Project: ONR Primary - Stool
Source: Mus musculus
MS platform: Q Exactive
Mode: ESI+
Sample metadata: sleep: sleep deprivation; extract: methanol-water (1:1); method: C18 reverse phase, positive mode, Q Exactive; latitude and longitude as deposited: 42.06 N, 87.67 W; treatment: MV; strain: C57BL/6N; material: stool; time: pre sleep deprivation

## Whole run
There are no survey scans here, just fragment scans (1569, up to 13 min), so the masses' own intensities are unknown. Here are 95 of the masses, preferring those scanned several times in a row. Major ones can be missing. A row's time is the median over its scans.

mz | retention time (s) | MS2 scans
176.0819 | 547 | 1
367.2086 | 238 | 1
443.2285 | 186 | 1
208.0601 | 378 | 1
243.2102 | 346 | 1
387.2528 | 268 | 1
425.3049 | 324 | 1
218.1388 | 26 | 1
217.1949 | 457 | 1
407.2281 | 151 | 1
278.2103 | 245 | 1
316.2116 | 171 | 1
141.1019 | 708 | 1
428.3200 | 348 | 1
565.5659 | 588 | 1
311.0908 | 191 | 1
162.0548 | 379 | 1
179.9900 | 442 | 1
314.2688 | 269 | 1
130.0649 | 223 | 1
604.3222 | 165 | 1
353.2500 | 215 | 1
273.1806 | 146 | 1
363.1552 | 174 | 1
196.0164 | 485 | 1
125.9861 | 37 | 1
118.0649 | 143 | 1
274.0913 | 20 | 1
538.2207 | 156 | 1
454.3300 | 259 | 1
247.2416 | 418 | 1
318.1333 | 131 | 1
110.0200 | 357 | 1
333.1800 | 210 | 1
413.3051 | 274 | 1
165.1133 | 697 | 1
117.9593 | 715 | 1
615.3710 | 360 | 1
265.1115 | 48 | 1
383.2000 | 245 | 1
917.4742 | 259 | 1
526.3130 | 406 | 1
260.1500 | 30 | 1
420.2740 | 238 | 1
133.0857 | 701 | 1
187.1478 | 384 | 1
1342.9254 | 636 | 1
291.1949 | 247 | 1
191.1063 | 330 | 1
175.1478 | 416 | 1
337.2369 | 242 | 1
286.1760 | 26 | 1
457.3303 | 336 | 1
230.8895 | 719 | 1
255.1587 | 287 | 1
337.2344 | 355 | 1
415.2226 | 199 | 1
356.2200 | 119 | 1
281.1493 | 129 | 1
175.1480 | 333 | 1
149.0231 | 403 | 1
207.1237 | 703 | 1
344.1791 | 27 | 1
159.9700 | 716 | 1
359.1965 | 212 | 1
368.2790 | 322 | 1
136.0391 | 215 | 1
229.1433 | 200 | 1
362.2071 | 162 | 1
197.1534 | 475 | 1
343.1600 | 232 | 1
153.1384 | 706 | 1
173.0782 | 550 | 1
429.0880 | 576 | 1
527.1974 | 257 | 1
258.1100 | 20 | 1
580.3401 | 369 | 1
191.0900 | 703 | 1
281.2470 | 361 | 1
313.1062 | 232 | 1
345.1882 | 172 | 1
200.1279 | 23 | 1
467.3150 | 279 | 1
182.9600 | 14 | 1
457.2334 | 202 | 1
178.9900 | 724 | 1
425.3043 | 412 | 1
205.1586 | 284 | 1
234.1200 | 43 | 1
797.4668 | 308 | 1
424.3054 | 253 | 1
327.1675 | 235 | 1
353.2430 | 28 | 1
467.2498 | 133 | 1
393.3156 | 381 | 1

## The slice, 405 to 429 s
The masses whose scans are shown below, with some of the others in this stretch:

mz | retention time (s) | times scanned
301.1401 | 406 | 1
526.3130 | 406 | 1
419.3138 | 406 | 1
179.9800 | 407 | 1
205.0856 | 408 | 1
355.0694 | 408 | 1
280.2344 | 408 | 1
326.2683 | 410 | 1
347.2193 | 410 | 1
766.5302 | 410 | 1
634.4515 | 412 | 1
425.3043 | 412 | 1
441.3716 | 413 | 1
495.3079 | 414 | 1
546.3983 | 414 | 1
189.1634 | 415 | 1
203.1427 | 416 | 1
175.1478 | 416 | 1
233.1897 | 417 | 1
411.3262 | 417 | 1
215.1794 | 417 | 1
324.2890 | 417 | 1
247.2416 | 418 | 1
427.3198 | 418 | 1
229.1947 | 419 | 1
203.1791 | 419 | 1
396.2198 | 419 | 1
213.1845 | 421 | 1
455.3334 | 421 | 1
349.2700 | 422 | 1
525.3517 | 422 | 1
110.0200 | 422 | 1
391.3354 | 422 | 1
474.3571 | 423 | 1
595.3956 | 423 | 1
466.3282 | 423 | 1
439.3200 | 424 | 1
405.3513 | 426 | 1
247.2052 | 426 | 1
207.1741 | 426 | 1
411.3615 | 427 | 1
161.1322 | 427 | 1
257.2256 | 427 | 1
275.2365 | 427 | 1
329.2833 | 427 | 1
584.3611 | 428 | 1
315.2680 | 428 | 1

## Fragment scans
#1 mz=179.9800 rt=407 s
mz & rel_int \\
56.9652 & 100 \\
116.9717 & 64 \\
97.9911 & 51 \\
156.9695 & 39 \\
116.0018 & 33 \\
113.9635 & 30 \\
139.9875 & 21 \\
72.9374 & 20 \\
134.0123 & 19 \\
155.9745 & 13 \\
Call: Reads as inorganic or metal-containing ion.

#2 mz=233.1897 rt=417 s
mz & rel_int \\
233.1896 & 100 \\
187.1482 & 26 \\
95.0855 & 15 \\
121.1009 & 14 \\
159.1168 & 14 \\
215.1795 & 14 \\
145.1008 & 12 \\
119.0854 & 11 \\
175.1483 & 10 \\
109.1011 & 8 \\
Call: Ion formula C16H25O+; adduct and structure open.
Fragment ions:
  95.0855 = C7H11+
  109.1011 = C8H13+
  119.0854 = C9H11+
  121.1009 = C9H13+
  145.1008 = C11H13+ (C5H12O lost)
  159.1168 = C12H15+ (C4H10O lost)
  175.1483 = C13H19+ (C3H6O lost)
  187.1482 = C14H19+ (C2H6O lost)
  215.1795 = C16H23+ (H2O lost)
  233.1896 = precursor

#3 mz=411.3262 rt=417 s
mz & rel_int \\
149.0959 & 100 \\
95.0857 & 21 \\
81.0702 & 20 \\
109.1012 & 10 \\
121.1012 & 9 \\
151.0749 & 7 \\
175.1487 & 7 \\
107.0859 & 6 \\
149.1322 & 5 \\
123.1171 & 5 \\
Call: Ion formula C28H43O2+; adduct and structure open.
Fragment ions:
  81.0702 = C6H9+
  95.0857 = C7H11+
  107.0859 = C8H11+
  109.1012 = C8H13+
  121.1012 = C9H13+
  123.1171 = C9H15+
  149.0959 = C10H13O+
  149.1322 = C11H17+
  151.0749 = C9H11O2+
  175.1487 = C13H19+

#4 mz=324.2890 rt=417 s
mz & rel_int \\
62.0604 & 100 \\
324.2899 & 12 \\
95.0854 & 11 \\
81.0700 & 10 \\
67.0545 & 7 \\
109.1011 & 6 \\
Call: [M+H]+ of NAE 18:2, C20H37NO2.
Fragment ions:
  62.0604 = C2H8NO+
  67.0545 = C5H7+
  81.0700 = C6H9+
  95.0854 = C7H11+
  109.1011 = C8H13+
  324.2899 = precursor

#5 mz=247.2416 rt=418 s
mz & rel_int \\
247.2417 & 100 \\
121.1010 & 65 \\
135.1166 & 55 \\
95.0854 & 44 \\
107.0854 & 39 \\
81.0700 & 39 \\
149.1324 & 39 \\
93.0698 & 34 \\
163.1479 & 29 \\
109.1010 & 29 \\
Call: Ion formula C18H31+; adduct and structure open.
Fragment ions:
  81.0700 = C6H9+
  93.0698 = C7H9+
  95.0854 = C7H11+
  107.0854 = C8H11+
  109.1010 = C8H13+
  121.1010 = C9H13+
  135.1166 = C10H15+
  149.1324 = C11H17+ (C7H14 lost)
  163.1479 = C12H19+ (C6H12 lost)
  247.2417 = precursor

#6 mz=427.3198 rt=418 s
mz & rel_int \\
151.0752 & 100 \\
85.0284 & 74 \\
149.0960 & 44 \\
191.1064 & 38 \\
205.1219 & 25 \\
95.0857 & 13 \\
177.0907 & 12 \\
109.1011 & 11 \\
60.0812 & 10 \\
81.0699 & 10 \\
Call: Ion formula C28H43O3+; adduct and structure open. Class: Prenol lipids.
Fragment ions:
  81.0699 = C6H9+
  85.0284 = C4H5O2+
  95.0857 = C7H11+
  109.1011 = C8H13+
  149.0960 = C10H13O+
  151.0752 = C9H11O2+
  177.0907 = C11H13O2+
  191.1064 = C12H15O2+
  205.1219 = C13H17O2+

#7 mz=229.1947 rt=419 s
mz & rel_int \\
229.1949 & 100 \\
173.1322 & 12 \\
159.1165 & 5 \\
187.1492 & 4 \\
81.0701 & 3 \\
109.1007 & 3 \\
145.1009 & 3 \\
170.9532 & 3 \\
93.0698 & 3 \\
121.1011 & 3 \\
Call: Ion formula C17H25+; adduct and structure open.
Fragment ions:
  81.0701 = C6H9+
  93.0698 = C7H9+
  109.1007 = C8H13+
  121.1011 = C9H13+
  145.1009 = C11H13+ (C6H12 lost)
  159.1165 = C12H15+ (C5H10 lost)
  173.1322 = C13H17+ (C4H8 lost)
  229.1949 = precursor
Possible structures (probability):
  0.16 CC1=C2CC(O)(C3=C(C)CCC3)CC(C)C2CC1 as [M+H-H2O]+
  0.05 CC=CC=C(C)C=CC1=C(C)CC(O)CC1(C)C as [M+H-H2O]+
  0.04 heptadeca-1,8,13,15-tetraen-11-yne, C=CCCCCCC=CCC#CC=CC=CC as [M+H]+
  0.75 none of these

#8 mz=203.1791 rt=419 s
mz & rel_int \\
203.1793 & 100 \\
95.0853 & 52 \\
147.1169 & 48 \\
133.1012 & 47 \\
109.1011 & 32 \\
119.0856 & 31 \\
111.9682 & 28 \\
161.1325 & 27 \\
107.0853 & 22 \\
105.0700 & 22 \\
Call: Ion formula C15H23+; adduct and structure open.
Fragment ions:
  95.0853 = C7H11+
  105.0700 = C8H9+ (C7H14 lost)
  107.0853 = C8H11+ (C7H12 lost)
  109.1011 = C8H13+ (C7H10 lost)
  119.0856 = C9H11+ (C6H12 lost)
  133.1012 = C10H13+ (C5H10 lost)
  147.1169 = C11H15+ (C4H8 lost)
  161.1325 = C12H17+ (C3H6 lost)
  203.1793 = precursor

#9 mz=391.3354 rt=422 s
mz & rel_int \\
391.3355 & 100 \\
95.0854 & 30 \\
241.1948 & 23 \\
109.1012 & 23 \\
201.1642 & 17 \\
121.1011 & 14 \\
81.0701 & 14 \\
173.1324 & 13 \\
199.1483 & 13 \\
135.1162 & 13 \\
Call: Ion formula C29H43+; adduct and structure open. Another ion of the same compound would help confirm this.
Fragment ions:
  81.0701 = C6H9+
  95.0854 = C7H11+
  109.1012 = C8H13+
  121.1011 = C9H13+
  135.1162 = C10H15+
  173.1324 = C13H17+
  199.1483 = C15H19+
  201.1642 = C15H21+
  241.1948 = C18H25+
  391.3355 = precursor

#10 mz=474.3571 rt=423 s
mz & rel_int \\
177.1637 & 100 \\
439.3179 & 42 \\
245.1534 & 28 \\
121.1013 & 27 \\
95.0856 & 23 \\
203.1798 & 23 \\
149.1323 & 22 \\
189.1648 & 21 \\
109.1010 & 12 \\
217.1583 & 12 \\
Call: Likely formula C29H44O4 ([M+NH4]+, ion C29H48NO4+).
Fragment ions:
  95.0856 = C7H11+
  109.1010 = C8H13+
  121.1013 = C9H13+
  149.1323 = C11H17+
  177.1637 = C13H21+
  203.1798 = C15H23+
  217.1583 = C15H21O+
  245.1534 = C16H21O2+
Possible structures for C29H44O4 [M+NH4]+ (probability):
  0.18 CC(C)=CCCC1=C2C(CC3(C)C2CC(O)C2C4(C)CCC(O)C(C)C4CCC23C)OC1=O
  0.05 CC12CCC(C(=O)O)CC1C1=CC(=O)C3C4(C)CCC(O)C(C)(C)C4CCC3(C)C1(C)CC2
  0.77 none of these

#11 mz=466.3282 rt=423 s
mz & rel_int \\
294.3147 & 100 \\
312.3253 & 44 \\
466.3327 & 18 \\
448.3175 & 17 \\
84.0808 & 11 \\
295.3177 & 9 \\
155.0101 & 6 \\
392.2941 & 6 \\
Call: Likely formula C23H48NO6P ([M+H]+, ion C23H49NO6P+). Class: Glycerophospholipids.
Fragment ions:
  84.0808 = C5H10N+
  155.0101 = C3H8O5P+
  294.3147 = C20H40N+
  312.3253 = C20H42NO+
  448.3175 = C23H47NO5P+ (H2O lost)
  466.3327 = precursor

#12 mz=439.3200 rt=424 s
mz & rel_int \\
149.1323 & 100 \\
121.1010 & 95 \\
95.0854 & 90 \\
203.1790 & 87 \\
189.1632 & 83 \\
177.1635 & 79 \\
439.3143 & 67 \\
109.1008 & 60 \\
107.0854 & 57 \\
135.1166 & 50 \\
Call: Comes out with scan 10, and the two masses fit one molecule, C29H44O4, as [M+NH4]+ there and [M+H-H2O]+ here. The ion is then C29H43O3+.
Fragment ions:
  95.0854 = C7H11+
  107.0854 = C8H11+
  109.1008 = C8H13+
  121.1010 = C9H13+
  135.1166 = C10H15+
  149.1323 = C11H17+
  189.1632 = C14H21+
  203.1790 = C15H23+

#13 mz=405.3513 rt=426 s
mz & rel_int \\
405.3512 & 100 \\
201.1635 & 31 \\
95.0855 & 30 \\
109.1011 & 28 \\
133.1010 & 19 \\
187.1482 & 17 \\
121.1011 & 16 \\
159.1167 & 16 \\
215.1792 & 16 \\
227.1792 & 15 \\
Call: Ion formula C30H45+; adduct and structure open.
Fragment ions:
  95.0855 = C7H11+
  109.1011 = C8H13+
  121.1011 = C9H13+
  133.1010 = C10H13+
  159.1167 = C12H15+
  187.1482 = C14H19+
  201.1635 = C15H21+
  215.1792 = C16H23+
  227.1792 = C17H23+
  405.3512 = precursor

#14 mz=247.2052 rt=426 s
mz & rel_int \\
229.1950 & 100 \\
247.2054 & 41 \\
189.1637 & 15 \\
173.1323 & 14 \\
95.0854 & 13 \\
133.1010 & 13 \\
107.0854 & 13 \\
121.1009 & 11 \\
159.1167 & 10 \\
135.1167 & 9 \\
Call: Ion formula C17H27O+; adduct and structure open.
Fragment ions:
  95.0854 = C7H11+
  107.0854 = C8H11+
  121.1009 = C9H13+
  133.1010 = C10H13+
  135.1167 = C10H15+
  159.1167 = C12H15+ (C5H12O lost)
  173.1323 = C13H17+ (C4H10O lost)
  189.1637 = C14H21+ (C3H6O lost)
  229.1950 = C17H25+ (H2O lost)
  247.2054 = precursor
Possible structures for C17H26O [M+H]+ (probability):
  0.13 CC(=O)CC1(C)C2CC3(CC=C2C)C(C)CCC13
  0.03 CCC=CCC=CCC=CCC=CCCC(C)=O (in silico)
  0.84 none of these

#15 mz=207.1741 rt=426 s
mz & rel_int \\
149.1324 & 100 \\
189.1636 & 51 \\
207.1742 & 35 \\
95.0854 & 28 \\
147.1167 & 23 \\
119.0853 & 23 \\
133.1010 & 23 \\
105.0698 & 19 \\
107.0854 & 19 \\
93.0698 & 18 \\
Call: Ion formula C14H23O+; adduct and structure open.
Fragment ions:
  93.0698 = C7H9+
  95.0854 = C7H11+
  105.0698 = C8H9+
  107.0854 = C8H11+
  119.0853 = C9H11+ (C5H12O lost)
  133.1010 = C10H13+ (C4H10O lost)
  147.1167 = C11H15+ (C3H8O lost)
  149.1324 = C11H17+ (C3H6O lost)
  189.1636 = C14H21+ (H2O lost)
  207.1742 = precursor
Possible structures for C14H22O [M+H]+ (probability):
  0.10 alpha-Irone, CC(=O)C=CC1C(C)=CCC(C)C1(C)C
  0.90 none of these

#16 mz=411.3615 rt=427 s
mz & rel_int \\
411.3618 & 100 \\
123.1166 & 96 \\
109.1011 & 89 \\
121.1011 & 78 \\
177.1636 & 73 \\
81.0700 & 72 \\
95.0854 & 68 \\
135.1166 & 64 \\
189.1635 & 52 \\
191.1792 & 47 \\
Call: Ion formula C29H47O+; adduct and structure open. Class: Prenol lipids.
Fragment ions:
  81.0700 = C6H9+
  95.0854 = C7H11+
  109.1011 = C8H13+
  121.1011 = C9H13+
  123.1166 = C9H15+
  135.1166 = C10H15+
  177.1636 = C13H21+
  189.1635 = C14H21+
  191.1792 = C14H23+
  411.3618 = precursor

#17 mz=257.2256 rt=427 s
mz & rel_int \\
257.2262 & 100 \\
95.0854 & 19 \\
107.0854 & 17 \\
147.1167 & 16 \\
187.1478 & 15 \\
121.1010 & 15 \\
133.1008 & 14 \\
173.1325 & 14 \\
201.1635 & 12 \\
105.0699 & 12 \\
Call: Ion formula C19H29+; adduct and structure open.
Fragment ions:
  95.0854 = C7H11+
  105.0699 = C8H9+
  107.0854 = C8H11+
  121.1010 = C9H13+
  133.1008 = C10H13+
  147.1167 = C11H15+
  173.1325 = C13H17+ (C6H12 lost)
  187.1478 = C14H19+ (C5H10 lost)
  201.1635 = C15H21+ (C4H8 lost)
  257.2262 = precursor

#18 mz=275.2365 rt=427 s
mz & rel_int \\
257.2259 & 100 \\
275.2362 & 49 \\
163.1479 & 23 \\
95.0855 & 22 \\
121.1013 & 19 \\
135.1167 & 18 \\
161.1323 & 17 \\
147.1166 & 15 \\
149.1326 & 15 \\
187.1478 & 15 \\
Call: Ion formula C19H31O+; adduct and structure open.
Fragment ions:
  95.0855 = C7H11+
  121.1013 = C9H13+
  135.1167 = C10H15+
  147.1166 = C11H15+
  149.1326 = C11H17+
  161.1323 = C12H17+
  163.1479 = C12H19+
  187.1478 = C14H19+ (C5H12O lost)
  257.2259 = C19H29+ (H2O lost)
  275.2362 = precursor

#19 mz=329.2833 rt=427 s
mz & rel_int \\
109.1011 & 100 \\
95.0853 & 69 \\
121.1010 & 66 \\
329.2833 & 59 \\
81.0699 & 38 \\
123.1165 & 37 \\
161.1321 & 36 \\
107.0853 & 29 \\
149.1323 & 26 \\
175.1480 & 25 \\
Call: Ion formula C23H37O+; adduct and structure open.
Fragment ions:
  81.0699 = C6H9+
  95.0853 = C7H11+
  107.0853 = C8H11+
  109.1011 = C8H13+
  121.1010 = C9H13+
  123.1165 = C9H15+
  149.1323 = C11H17+
  161.1321 = C12H17+
  175.1480 = C13H19+
  329.2833 = precursor

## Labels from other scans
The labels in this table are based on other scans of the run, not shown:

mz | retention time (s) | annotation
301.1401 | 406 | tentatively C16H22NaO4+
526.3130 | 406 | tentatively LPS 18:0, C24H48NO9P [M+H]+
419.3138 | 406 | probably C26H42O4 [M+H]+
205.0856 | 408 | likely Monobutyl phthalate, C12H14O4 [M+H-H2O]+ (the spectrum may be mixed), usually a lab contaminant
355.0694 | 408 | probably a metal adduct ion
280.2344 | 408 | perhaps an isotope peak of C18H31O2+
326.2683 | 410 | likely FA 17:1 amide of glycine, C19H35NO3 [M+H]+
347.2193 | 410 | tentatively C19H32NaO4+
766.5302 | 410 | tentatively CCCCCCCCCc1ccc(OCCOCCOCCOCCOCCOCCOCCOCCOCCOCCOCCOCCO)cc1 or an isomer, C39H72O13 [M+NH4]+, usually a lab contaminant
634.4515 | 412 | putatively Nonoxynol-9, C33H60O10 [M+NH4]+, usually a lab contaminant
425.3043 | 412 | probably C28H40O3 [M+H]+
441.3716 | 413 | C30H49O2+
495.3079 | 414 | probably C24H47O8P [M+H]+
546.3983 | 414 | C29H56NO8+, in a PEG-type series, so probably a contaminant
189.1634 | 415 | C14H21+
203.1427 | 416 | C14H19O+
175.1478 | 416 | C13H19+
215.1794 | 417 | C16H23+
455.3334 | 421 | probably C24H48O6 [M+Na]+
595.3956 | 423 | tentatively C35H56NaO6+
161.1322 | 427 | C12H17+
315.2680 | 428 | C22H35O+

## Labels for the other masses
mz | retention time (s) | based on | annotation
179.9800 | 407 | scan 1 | probably an inorganic or metal-containing ion
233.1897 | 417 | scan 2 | C16H25O+
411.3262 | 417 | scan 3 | C28H43O2+
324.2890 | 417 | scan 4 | NAE 18:2, C20H37NO2 [M+H]+
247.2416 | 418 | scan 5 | C18H31+
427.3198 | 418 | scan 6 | C28H43O3+
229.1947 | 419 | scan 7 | C17H25+
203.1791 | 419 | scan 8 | C15H23+
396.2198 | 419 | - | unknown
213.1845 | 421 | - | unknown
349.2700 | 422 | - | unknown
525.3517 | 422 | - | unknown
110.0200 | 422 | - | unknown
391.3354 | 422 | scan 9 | probably C29H43+
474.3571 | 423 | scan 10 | probably C29H44O4 [M+NH4]+
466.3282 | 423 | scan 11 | probably C23H48NO6P [M+H]+
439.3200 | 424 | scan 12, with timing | probably [M+H-H2O]+ of the molecule that gives 474.3571 (C29H44O4)
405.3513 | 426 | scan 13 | C30H45+
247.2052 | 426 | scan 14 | C17H27O+
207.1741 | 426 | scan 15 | C14H23O+
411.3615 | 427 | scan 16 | C29H47O+
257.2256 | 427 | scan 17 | C19H29+
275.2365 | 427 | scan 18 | C19H31O+
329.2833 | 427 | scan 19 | C23H37O+
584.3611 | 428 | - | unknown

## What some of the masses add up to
- At 423 s, 2 masses probably come from one molecule, C29H44O4: 474.3571 [M+NH4]+ and 439.3200 [M+H-H2O]+.